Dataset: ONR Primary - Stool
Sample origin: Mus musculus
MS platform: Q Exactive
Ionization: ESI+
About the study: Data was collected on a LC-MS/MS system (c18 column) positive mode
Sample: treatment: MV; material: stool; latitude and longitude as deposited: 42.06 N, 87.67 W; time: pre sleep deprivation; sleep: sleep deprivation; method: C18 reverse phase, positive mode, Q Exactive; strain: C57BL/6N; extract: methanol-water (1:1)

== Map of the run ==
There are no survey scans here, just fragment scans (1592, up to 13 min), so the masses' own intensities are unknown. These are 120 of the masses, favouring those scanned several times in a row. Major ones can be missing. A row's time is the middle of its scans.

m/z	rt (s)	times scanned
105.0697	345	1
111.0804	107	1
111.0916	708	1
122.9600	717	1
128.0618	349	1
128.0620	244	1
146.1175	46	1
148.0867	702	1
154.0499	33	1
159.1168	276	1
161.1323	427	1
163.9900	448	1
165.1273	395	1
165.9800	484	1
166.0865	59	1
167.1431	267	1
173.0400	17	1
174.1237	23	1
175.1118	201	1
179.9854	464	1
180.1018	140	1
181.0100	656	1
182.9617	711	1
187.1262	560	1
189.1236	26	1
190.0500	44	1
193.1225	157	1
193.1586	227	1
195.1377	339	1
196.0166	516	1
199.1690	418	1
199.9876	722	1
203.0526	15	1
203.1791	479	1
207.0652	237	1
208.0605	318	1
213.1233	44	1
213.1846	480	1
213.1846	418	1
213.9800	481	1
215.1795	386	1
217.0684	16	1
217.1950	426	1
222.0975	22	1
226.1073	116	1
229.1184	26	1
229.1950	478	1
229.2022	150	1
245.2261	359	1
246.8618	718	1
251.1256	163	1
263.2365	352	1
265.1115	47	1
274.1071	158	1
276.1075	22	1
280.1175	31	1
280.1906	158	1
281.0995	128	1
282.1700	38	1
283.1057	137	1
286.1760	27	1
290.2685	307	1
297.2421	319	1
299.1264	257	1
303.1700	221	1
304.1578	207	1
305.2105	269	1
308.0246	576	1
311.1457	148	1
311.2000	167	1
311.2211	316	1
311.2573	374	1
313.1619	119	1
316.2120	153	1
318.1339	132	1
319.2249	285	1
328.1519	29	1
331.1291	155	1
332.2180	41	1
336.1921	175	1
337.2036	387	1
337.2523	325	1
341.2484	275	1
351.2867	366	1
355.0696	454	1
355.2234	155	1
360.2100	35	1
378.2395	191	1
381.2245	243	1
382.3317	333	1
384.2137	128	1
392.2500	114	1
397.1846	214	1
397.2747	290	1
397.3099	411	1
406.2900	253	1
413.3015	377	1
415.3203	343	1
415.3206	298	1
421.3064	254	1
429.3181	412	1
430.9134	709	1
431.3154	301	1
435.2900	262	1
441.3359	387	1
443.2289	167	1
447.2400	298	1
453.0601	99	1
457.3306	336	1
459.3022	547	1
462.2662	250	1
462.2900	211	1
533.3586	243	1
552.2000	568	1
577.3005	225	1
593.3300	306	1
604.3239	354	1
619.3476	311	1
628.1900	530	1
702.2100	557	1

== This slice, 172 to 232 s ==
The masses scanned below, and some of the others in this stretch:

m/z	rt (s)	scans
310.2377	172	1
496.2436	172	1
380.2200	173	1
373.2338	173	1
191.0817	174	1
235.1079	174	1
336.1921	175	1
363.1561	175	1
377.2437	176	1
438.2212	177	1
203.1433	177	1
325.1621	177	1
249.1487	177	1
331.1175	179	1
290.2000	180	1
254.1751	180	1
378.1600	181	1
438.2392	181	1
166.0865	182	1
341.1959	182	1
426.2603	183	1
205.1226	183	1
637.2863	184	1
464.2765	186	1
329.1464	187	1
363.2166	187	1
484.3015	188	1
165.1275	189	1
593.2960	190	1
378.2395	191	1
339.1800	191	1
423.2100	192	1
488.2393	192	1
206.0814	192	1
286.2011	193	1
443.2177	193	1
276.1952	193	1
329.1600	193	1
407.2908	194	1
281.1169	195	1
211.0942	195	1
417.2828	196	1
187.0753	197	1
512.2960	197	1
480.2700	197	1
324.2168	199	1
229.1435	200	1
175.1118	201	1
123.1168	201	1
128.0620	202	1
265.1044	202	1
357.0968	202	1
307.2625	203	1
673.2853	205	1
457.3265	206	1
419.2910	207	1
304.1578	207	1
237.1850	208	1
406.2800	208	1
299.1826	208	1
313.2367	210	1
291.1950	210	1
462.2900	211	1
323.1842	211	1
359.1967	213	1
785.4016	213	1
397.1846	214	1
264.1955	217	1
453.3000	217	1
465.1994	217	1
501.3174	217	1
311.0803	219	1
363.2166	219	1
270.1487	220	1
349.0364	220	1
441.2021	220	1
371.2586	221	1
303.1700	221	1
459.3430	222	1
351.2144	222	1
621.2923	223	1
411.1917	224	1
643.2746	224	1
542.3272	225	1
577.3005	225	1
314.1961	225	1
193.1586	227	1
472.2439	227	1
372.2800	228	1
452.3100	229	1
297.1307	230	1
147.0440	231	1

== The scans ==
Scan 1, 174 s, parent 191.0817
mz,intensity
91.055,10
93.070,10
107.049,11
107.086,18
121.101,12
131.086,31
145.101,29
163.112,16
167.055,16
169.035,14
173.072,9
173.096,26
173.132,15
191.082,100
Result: Best ion formula, uncertain: C10H11N2O2+. This scan alone may not settle the call.

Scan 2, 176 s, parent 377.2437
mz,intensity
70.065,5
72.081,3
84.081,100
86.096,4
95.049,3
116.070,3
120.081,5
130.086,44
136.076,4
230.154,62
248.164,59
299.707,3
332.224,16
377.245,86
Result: Tentative formulas, best first: C21H33N2O4+, score 0.64. Top candidate: [M+H]+ of C21H32N2O4. Assuming C21H33N2O4+: peaks explained: 248.164 C15H22NO2+, 230.154 C15H20NO+, 130.086 C6H12NO2+, 120.081 C8H10N+, 84.081 C5H10N+, 70.065 C4H8N+. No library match. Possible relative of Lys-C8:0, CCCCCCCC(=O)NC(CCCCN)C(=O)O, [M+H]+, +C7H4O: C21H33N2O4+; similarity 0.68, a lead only.

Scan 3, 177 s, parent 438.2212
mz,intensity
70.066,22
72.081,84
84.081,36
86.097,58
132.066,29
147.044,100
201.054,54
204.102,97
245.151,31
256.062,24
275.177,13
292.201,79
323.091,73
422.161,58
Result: Low-mass fragments fit 132.066 C5H10NO3+, 86.097 C5H12N+, 84.081 C5H10N+, 72.081 C4H10N+, 70.066 C4H8N+. Possible markers: 86.097 (leucine or isoleucine immonium), 84.081 (lysine or pipecolate immonium), 70.066 (proline immonium). Formula: undetermined. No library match.

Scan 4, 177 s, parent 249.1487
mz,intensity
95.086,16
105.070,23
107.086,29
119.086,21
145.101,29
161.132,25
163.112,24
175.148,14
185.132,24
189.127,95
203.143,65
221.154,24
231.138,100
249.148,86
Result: Mass differences fit H2O to 231.138, CO to 221.154, CH2O2 to 203.143, C2H4O2 to 189.127. Low-mass fragments fit 163.112 C11H15O+, 161.132 C12H17+, 145.101 C11H13+, 119.086 C9H11+, 107.086 C8H11+, 105.070 C8H9+, 95.086 C7H11+. Formula: undetermined. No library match.

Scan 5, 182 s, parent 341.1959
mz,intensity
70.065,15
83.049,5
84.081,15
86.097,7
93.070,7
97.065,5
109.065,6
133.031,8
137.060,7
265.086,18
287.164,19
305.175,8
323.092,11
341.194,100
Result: Mass differences fit 2 H2O to 305.175, 3 H2O to 287.164. Low-mass fragments fit 109.065 C7H9O+, 97.065 C6H9O+, 93.070 C7H9+, 86.097 C5H12N+, 84.081 C5H10N+, 83.049 C5H7O+, 70.065 C4H8N+. Possible markers: 86.097 (leucine or isoleucine immonium), 84.081 (lysine or pipecolate immonium), 70.065 (proline immonium). Formula: undetermined. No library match.

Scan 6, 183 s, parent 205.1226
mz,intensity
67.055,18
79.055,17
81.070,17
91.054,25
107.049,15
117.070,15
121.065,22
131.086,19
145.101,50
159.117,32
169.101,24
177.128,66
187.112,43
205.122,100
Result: Mass differences fit H2O to 187.112, CO to 177.128, CH2O2 to 159.117, C2H4O2 to 145.101. Low-mass fragments fit 159.117 C12H15+, 145.101 C11H13+, 131.086 C10H11+, 121.065 C8H9O+, 117.070 C9H9+, 107.049 C7H7O+, 91.054 C7H7+, 81.070 C6H9+, 79.055 C6H7+, 67.055 C5H7+. Possible markers: 91.054 (benzyl or tropylium). Formula: undetermined. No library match.

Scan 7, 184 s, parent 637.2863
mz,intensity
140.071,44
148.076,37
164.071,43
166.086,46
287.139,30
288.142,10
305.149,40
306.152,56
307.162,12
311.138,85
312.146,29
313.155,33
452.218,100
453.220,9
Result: Best ion formula, uncertain: C33H41N4O9+. Confidence 0.74.
Fragment ions: 140.071: C7H10NO2+ | 148.076: C9H10NO+ | 164.071: C9H10NO2+ | 166.086: C9H12NO2+ | 287.139: C16H19N2O3+ | 305.149: C16H21N2O4+ | 307.162: C11H23N4O6+ | 311.138: C18H19N2O3+ | 312.146: C18H20N2O3+• | 313.155: C18H21N2O3+ | 452.218: C25H30N3O5+

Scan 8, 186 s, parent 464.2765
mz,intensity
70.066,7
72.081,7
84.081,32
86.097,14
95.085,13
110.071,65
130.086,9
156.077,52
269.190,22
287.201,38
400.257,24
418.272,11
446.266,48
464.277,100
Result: Mass differences fit H2O to 446.266, CH2O2 to 418.272. Low-mass fragments fit 130.086 C6H12NO2+, 110.071 C5H8N3+, 95.085 C7H11+, 86.097 C5H12N+, 84.081 C5H10N+, 72.081 C4H10N+, 70.066 C4H8N+. Possible markers: 110.071 (histidine immonium), 86.097 (leucine or isoleucine immonium), 84.081 (lysine or pipecolate immonium). Tentative formulas, best first: C24H38N3O6+, score 0.41; C25H34N7O2+, score 0.33. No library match.

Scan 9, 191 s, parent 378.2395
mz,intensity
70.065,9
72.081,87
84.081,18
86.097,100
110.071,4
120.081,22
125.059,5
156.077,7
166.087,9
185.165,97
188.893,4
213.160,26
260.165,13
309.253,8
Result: Tentatively Leu-Val-Phe, CC(C)CC(N)C(=O)NC(C(=O)NC(Cc1ccccc1)C(=O)O)C(C)C or a related isomer (C20H31N3O4, [M+H]+). Confidence 0.52. Class: Polypeptides.
Fragment ions: 70.065: C4H8N+ | 72.081: C4H10N+ | 84.081: C5H10N+ | 86.097: C5H12N+ | 110.071: C5H8N3+ | 120.081: C8H10N+ | 156.077: C6H10N3O2+ | 166.087: C9H12NO2+ | 185.165: C10H21N2O+ | 213.160: C11H21N2O2+ | 260.165: C16H22NO2+
Possible structures for C20H31N3O4 [M+H]+ (probability): Leu-Val-Phe, CC(C)CC(N)C(=O)NC(C(=O)NC(Cc1ccccc1)C(=O)O)C(C)C: 18% | Ile-Val-Phe, CCC(C)C(N)C(=O)NC(C(=O)NC(Cc1ccccc1)C(=O)O)C(C)C: 9% | Val-Ile-Phe, CCC(C)C(NC(=O)C(N)C(C)C)C(=O)NC(Cc1ccccc1)C(=O)O: 3% | other: 70%

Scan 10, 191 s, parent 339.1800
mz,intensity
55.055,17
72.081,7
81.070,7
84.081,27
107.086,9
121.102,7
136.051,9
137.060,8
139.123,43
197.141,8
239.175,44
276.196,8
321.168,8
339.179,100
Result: Low-mass fragments fit 139.123 C8H15N2+, 137.060 C8H9O2+, 121.102 C9H13+, 107.086 C8H11+, 84.081 C5H10N+, 81.070 C6H9+, 72.081 C4H10N+, 55.055 C4H7+. Possible markers: 84.081 (lysine or pipecolate immonium). Formula: undetermined. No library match.

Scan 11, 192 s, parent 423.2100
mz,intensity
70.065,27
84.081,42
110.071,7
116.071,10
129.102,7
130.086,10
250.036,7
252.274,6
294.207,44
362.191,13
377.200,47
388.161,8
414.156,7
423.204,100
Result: Low-mass fragments fit 130.086 C6H12NO2+, 116.071 C5H10NO2+, 110.071 C5H8N3+, 84.081 C5H10N+, 70.065 C4H8N+. Possible markers: 84.081 (lysine or pipecolate immonium), 70.065 (proline immonium). Formula: undetermined. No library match.

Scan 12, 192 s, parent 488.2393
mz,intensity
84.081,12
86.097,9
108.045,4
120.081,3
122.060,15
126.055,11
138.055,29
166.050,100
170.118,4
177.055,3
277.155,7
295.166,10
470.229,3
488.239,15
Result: Tentative formulas, best first: C25H34N3O7+, score 0.62. Top candidate: [M+H]+ of C25H33N3O7. Assuming C25H34N3O7+: fragments: 295.166 C15H23N2O4+, 277.155 C15H21N2O3+, 170.118 C9H16NO2+, 166.050 C8H8NO3+, 138.055 C7H8NO2+, 126.055 C6H8NO2+, 122.060 C7H8NO+, 86.097 C5H12N+, 84.081 C5H10N+. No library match.

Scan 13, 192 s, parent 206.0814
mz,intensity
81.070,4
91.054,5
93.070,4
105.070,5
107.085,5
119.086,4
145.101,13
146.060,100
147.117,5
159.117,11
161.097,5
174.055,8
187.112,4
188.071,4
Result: Likely formula C11H11NO3 ([M+H]+, ion C11H12NO3+). Confidence 0.83.
Fragment ions: 81.070: C6H9+ | 91.054: C7H7+ | 105.070: C8H9+ | 107.085: C8H11+ | 119.086: C9H11+ | 146.060: C9H8NO+ | 174.055: C10H8NO2+ | 188.071: C11H10NO2+

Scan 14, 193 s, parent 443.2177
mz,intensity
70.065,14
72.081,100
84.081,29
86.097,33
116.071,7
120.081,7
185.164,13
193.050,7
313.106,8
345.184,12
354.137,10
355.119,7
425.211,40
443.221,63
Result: Low-mass fragments fit 120.081 C8H10N+, 116.071 C5H10NO2+, 86.097 C5H12N+, 84.081 C5H10N+, 72.081 C4H10N+, 70.065 C4H8N+. Possible markers: 86.097 (leucine or isoleucine immonium), 84.081 (lysine or pipecolate immonium). Formula: undetermined. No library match.

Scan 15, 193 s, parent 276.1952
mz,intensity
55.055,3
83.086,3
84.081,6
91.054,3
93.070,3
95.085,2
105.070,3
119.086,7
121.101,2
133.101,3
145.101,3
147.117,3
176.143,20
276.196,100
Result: Likely formula C17H25NO2 ([M+H]+, ion C17H26NO2+). Confidence 0.70.
Fragment ions: 55.055: C4H7+ | 83.086: C6H11+ | 84.081: C5H10N+ | 91.054: C7H7+ | 93.070: C7H9+ | 95.085: C7H11+ | 105.070: C8H9+ | 119.086: C9H11+ | 121.101: C9H13+ | 133.101: C10H13+ | 145.101: C11H13+ | 147.117: C11H15+ | 176.143: C12H18N+ | 276.196: precursor

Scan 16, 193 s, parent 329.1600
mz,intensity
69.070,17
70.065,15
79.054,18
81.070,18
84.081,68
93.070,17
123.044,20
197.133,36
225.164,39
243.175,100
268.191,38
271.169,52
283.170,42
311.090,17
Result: Low-mass fragments fit 123.044 C7H7O2+, 93.070 C7H9+, 84.081 C5H10N+, 81.070 C6H9+, 79.054 C6H7+, 70.065 C4H8N+, 69.070 C5H9+. Possible markers: 84.081 (lysine or pipecolate immonium), 70.065 (proline immonium). Formula: undetermined. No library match.

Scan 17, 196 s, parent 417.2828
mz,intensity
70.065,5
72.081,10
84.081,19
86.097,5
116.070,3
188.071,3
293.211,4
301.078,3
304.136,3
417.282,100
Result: Low-mass fragments fit 116.070 C5H10NO2+, 86.097 C5H12N+, 84.081 C5H10N+, 72.081 C4H10N+, 70.065 C4H8N+. Possible markers: 86.097 (leucine or isoleucine immonium), 84.081 (lysine or pipecolate immonium), 70.065 (proline immonium). Formula: undetermined. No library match.

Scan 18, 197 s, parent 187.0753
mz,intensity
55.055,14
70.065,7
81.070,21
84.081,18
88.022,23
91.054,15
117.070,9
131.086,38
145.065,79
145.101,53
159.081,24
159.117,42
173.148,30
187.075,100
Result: Mass differences fit CO to 159.081, C2H2O to 145.065. Low-mass fragments fit 131.086 C10H11+, 117.070 C9H9+, 91.054 C7H7+, 84.081 C5H10N+, 81.070 C6H9+, 70.065 C4H8N+, 55.055 C4H7+. Possible markers: 91.054 (benzyl or tropylium), 84.081 (lysine or pipecolate immonium). Formula: undetermined. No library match.

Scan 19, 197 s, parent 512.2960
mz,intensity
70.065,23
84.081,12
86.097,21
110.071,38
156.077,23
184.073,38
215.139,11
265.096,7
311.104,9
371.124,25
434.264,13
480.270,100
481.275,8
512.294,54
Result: Mass differences fit CH4O to 480.270. Low-mass fragments fit 110.071 C5H8N3+, 86.097 C5H12N+, 84.081 C5H10N+, 70.065 C4H8N+. Possible markers: 110.071 (histidine immonium), 70.065 (proline immonium). Tentative formulas, best first: C25H42N3O8+, score 0.22. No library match.

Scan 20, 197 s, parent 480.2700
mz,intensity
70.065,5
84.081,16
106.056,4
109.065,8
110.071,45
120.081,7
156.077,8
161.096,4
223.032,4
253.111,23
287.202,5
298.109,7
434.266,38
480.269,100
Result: Mass differences fit CH2O2 to 434.266. Low-mass fragments fit 120.081 C8H10N+, 110.071 C5H8N3+, 109.065 C7H9O+, 84.081 C5H10N+, 70.065 C4H8N+. Possible markers: 110.071 (histidine immonium), 84.081 (lysine or pipecolate immonium). Formula: undetermined. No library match.

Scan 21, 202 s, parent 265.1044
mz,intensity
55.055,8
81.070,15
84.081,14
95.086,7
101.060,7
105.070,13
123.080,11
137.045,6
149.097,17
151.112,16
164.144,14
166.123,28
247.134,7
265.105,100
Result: Low-mass fragments fit 151.112 C10H15O+, 149.097 C10H13O+, 123.080 C8H11O+, 105.070 C8H9+, 101.060 C5H9O2+, 95.086 C7H11+, 84.081 C5H10N+, 81.070 C6H9+, 55.055 C4H7+. Possible markers: 84.081 (lysine or pipecolate immonium). Formula: undetermined. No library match.

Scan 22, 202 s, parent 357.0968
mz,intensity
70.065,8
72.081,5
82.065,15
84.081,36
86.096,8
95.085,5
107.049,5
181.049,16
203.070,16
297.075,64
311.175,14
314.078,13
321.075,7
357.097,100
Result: Mass differences fit 2 H2O to 321.075, C2H4O2 to 297.075. Low-mass fragments fit 107.049 C7H7O+, 95.085 C7H11+, 86.096 C5H12N+, 84.081 C5H10N+, 82.065 C5H8N+, 72.081 C4H10N+, 70.065 C4H8N+. Possible markers: 84.081 (lysine or pipecolate immonium). Formula: undetermined. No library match.

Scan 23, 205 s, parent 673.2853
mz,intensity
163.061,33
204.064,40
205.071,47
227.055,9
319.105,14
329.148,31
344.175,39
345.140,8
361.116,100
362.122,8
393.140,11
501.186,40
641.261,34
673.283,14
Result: Likely formula C34H42N4O9 ([M+Na]+, ion C34H42N4NaO9+). This scan alone may not settle the call. Confidence 0.72.
Fragment ions: 204.064: C9H11NNaO3+ | 319.105: C17H16N2NaO3+ | 329.148: C16H22N2NaO4+ | 361.116: C19H18N2NaO4+ | 641.261: C33H38N4NaO8+ | 673.283: precursor

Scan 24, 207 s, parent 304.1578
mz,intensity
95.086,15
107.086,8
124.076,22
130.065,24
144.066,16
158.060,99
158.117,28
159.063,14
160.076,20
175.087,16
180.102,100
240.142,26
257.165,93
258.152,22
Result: Mass differences fit CH2O2 to 258.152, CH2O2 + H2O to 240.142. Low-mass fragments fit 144.066 C6H10NO3+, 130.065 C9H8N+, 124.076 C7H10NO+, 107.086 C8H11+, 95.086 C7H11+. Possible markers: 130.065 (indole methylene). Formula: undetermined. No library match.

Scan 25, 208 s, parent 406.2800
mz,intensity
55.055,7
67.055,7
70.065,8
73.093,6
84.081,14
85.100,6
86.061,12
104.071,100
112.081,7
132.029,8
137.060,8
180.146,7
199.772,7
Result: Best ion formula, uncertain: C20H40NO7+. This ion alone may not settle the call. Confidence 0.69.
Fragment ions: 55.055: C4H7+ | 67.055: C5H7+ | 85.100: C6H13+ | 137.060: C8H9O2+

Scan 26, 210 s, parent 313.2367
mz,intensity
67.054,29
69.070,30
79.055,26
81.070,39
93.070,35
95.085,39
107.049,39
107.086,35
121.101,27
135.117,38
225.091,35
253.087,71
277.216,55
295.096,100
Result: Mass differences fit 2 H2O to 277.216. Low-mass fragments fit 135.117 C10H15+, 121.101 C9H13+, 107.086 C8H11+, 107.049 C7H7O+, 95.085 C7H11+, 93.070 C7H9+, 81.070 C6H9+, 79.055 C6H7+, 69.070 C5H9+, 67.054 C5H7+. Formula: undetermined. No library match.

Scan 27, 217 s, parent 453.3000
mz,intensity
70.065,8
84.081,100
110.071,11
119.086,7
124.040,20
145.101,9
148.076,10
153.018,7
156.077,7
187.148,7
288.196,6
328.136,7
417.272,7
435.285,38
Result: Low-mass fragments fit 145.101 C11H13+, 124.040 C6H6NO2+, 119.086 C9H11+, 110.071 C5H8N3+, 84.081 C5H10N+, 70.065 C4H8N+. Possible markers: 84.081 (lysine or pipecolate immonium). Formula: undetermined. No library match.

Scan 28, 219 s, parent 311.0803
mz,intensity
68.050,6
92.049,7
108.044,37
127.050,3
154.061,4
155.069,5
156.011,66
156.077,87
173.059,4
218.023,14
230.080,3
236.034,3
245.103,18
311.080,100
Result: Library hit: Sulfadimethoxine; C12H14N4O4S; [M+H]+; COc1cc(NS(=O)(=O)c2ccc(N)cc2)nc(OC)n1. No standard was run, so an isomer is possible. Belongs to Benzene and substituted derivatives.
Fragment ions: 92.049: C6H6N+ from *c1ccc(N)cc1 | 108.044: C6H6NO+ | 127.050: C5H7N2O2+ | 154.061: C6H8N3O2+ from *Nc1cc(OC)nc(OC)n1 | 156.011: C6H6NO2S+ from *S(=O)(=O)c1ccc(N)cc1 | 156.077: C6H10N3O2+ from *Nc1cc(OC)nc(OC)n1 | 218.023: C6H8N3O4S+ from *S(=O)(=O)Nc1cc(OC)nc(OC)n1 | 245.103: C12H13N4O2+ | 311.080: precursor

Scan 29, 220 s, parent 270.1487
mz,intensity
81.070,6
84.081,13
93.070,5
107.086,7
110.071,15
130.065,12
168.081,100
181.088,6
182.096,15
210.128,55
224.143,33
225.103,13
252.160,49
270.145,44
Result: The ion is C17H20NO2+. This scan alone may not settle the call. Confidence 0.97.
Fragment ions: 81.070: C6H9+ | 84.081: C5H10N+ | 93.070: C7H9+ | 107.086: C8H11+ | 130.065: C9H8N+ | 168.081: C12H10N+ | 182.096: C13H12N+ | 210.128: C15H16N+ | 224.143: C16H18N+

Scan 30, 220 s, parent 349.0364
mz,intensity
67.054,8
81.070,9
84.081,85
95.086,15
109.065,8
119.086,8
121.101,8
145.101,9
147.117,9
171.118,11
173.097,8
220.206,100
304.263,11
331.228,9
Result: Elutes with scan 28, and together they fit one molecule, C12H14N4O4S, as [M+H]+ there and [M+K]+ here. That would make the ion C12H14KN4O4S+.

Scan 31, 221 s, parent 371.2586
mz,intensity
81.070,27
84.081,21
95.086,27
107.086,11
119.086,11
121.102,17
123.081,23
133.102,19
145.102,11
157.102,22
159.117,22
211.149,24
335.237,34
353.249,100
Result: Mass differences fit H2O to 353.249, 2 H2O to 335.237. Low-mass fragments fit 159.117 C12H15+, 157.102 C12H13+, 145.102 C11H13+, 133.102 C10H13+, 123.081 C8H11O+, 119.086 C9H11+, 107.086 C8H11+, 95.086 C7H11+, 84.081 C5H10N+, 81.070 C6H9+. Possible markers: 84.081 (lysine or pipecolate immonium). Formula: undetermined. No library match.

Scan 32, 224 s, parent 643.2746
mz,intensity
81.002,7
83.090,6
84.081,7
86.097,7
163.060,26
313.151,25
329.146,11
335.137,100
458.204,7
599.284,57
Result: Likely formula C33H40N4O8 ([M+Na]+, ion C33H40N4NaO8+). This scan alone may not settle the call. Confidence 0.72.
Fragment ions: 84.081: C5H10N+ | 86.097: C5H12N+ | 163.060: C6H11O5+ | 335.137: C18H20N2NaO3+ | 458.204: C25H29N3NaO4+ | 599.284: C32H40N4NaO6+

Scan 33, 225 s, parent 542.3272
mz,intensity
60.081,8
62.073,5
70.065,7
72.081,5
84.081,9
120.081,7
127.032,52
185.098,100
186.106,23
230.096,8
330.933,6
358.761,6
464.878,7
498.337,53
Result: Mass differences fit CO2 to 498.337. Low-mass fragments fit 120.081 C8H10N+, 84.081 C5H10N+, 72.081 C4H10N+, 70.065 C4H8N+, 60.081 C3H10N+. Formula: undetermined. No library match.

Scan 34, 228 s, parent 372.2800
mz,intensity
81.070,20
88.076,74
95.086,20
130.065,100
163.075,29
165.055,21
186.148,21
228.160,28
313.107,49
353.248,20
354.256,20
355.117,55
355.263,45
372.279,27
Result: Low-mass fragments fit 130.065 C9H8N+, 95.086 C7H11+, 88.076 C4H10NO+, 81.070 C6H9+. Possible markers: 130.065 (indole methylene). Formula: undetermined. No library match.

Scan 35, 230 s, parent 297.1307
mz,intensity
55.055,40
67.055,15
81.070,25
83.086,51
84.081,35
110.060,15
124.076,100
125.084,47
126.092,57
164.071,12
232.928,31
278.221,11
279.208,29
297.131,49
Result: Low-mass fragments fit 124.076 C7H10NO+, 110.060 C6H8NO+, 84.081 C5H10N+, 83.086 C6H11+, 81.070 C6H9+, 67.055 C5H7+, 55.055 C4H7+. Possible markers: 84.081 (lysine or pipecolate immonium). Formula: undetermined. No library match.

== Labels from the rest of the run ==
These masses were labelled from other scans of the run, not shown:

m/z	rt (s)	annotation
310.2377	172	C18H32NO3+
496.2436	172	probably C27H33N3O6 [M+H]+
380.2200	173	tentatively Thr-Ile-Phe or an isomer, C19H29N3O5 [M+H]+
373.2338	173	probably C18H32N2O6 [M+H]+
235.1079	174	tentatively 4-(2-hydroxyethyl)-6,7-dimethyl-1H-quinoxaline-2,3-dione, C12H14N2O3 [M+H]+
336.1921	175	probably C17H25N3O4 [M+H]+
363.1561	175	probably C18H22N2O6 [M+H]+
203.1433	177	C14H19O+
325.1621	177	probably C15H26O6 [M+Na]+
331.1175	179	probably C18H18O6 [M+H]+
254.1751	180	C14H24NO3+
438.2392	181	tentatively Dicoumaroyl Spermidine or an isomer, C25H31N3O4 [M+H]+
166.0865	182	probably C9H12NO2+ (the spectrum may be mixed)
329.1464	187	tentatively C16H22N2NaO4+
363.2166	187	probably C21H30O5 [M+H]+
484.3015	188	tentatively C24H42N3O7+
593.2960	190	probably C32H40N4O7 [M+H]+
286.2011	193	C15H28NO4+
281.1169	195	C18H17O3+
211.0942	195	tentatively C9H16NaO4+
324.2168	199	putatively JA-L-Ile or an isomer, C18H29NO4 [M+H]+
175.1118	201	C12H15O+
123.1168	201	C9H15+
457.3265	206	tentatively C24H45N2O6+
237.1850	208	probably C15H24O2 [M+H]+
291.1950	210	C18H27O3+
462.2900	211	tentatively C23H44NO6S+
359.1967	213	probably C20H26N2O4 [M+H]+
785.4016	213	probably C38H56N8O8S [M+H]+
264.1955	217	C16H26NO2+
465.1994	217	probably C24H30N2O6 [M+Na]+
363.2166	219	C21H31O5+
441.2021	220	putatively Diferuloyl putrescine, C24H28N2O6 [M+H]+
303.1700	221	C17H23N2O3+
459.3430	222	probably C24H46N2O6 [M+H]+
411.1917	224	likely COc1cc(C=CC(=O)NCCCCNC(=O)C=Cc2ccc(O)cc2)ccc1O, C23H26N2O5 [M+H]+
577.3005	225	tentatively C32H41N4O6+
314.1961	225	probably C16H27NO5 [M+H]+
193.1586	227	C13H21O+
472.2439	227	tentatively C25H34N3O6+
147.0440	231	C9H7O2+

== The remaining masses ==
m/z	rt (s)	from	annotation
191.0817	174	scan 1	tentatively C10H11N2O2+
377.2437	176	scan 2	unknown
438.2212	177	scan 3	unknown
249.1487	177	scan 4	unknown
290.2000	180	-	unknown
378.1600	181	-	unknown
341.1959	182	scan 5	unknown
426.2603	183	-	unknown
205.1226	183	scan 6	unknown
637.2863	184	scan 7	tentatively C33H41N4O9+
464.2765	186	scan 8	unknown
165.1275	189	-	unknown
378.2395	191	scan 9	tentatively Leu-Val-Phe or an isomer, C20H31N3O4 [M+H]+
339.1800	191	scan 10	unknown
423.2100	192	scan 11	unknown
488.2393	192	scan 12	unknown
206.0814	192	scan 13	probably C11H11NO3 [M+H]+
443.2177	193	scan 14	unknown
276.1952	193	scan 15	probably C17H25NO2 [M+H]+
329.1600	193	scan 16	unknown
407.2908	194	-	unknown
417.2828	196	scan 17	unknown
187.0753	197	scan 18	unknown
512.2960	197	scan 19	unknown
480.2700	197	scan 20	unknown
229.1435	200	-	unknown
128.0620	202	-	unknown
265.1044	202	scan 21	unknown
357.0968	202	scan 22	unknown
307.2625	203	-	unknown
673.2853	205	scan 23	probably C34H42N4O9 [M+Na]+
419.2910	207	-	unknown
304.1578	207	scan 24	unknown
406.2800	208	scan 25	tentatively C20H40NO7+
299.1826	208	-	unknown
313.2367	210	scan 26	unknown
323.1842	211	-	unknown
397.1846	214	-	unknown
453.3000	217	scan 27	unknown
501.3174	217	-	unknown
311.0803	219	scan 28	putatively Sulfadimethoxine, C12H14N4O4S [M+H]+, often an added standard
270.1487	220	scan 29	probably C17H20NO2+
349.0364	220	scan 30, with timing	probably [M+K]+ of the molecule that gives 311.0803 (putatively Sulfadimethoxine), often an added standard
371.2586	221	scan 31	unknown
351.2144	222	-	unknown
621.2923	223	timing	probably [M+H]+ of the molecule that gives 643.2746 (C33H40N4O8)
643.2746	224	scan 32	probably C33H40N4O8 [M+Na]+
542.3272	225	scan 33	unknown
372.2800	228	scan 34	unknown
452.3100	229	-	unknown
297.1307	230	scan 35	unknown

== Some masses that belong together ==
- At 219 s, 2 masses probably come from one molecule, putatively Sulfadimethoxine (C12H14N4O4S), often an added standard: 311.0803 [M+H]+ and 349.0364 [M+K]+.
- At 224 s, 2 masses probably come from one molecule, C33H40N4O8: 643.2746 [M+Na]+ and 621.2923 [M+H]+.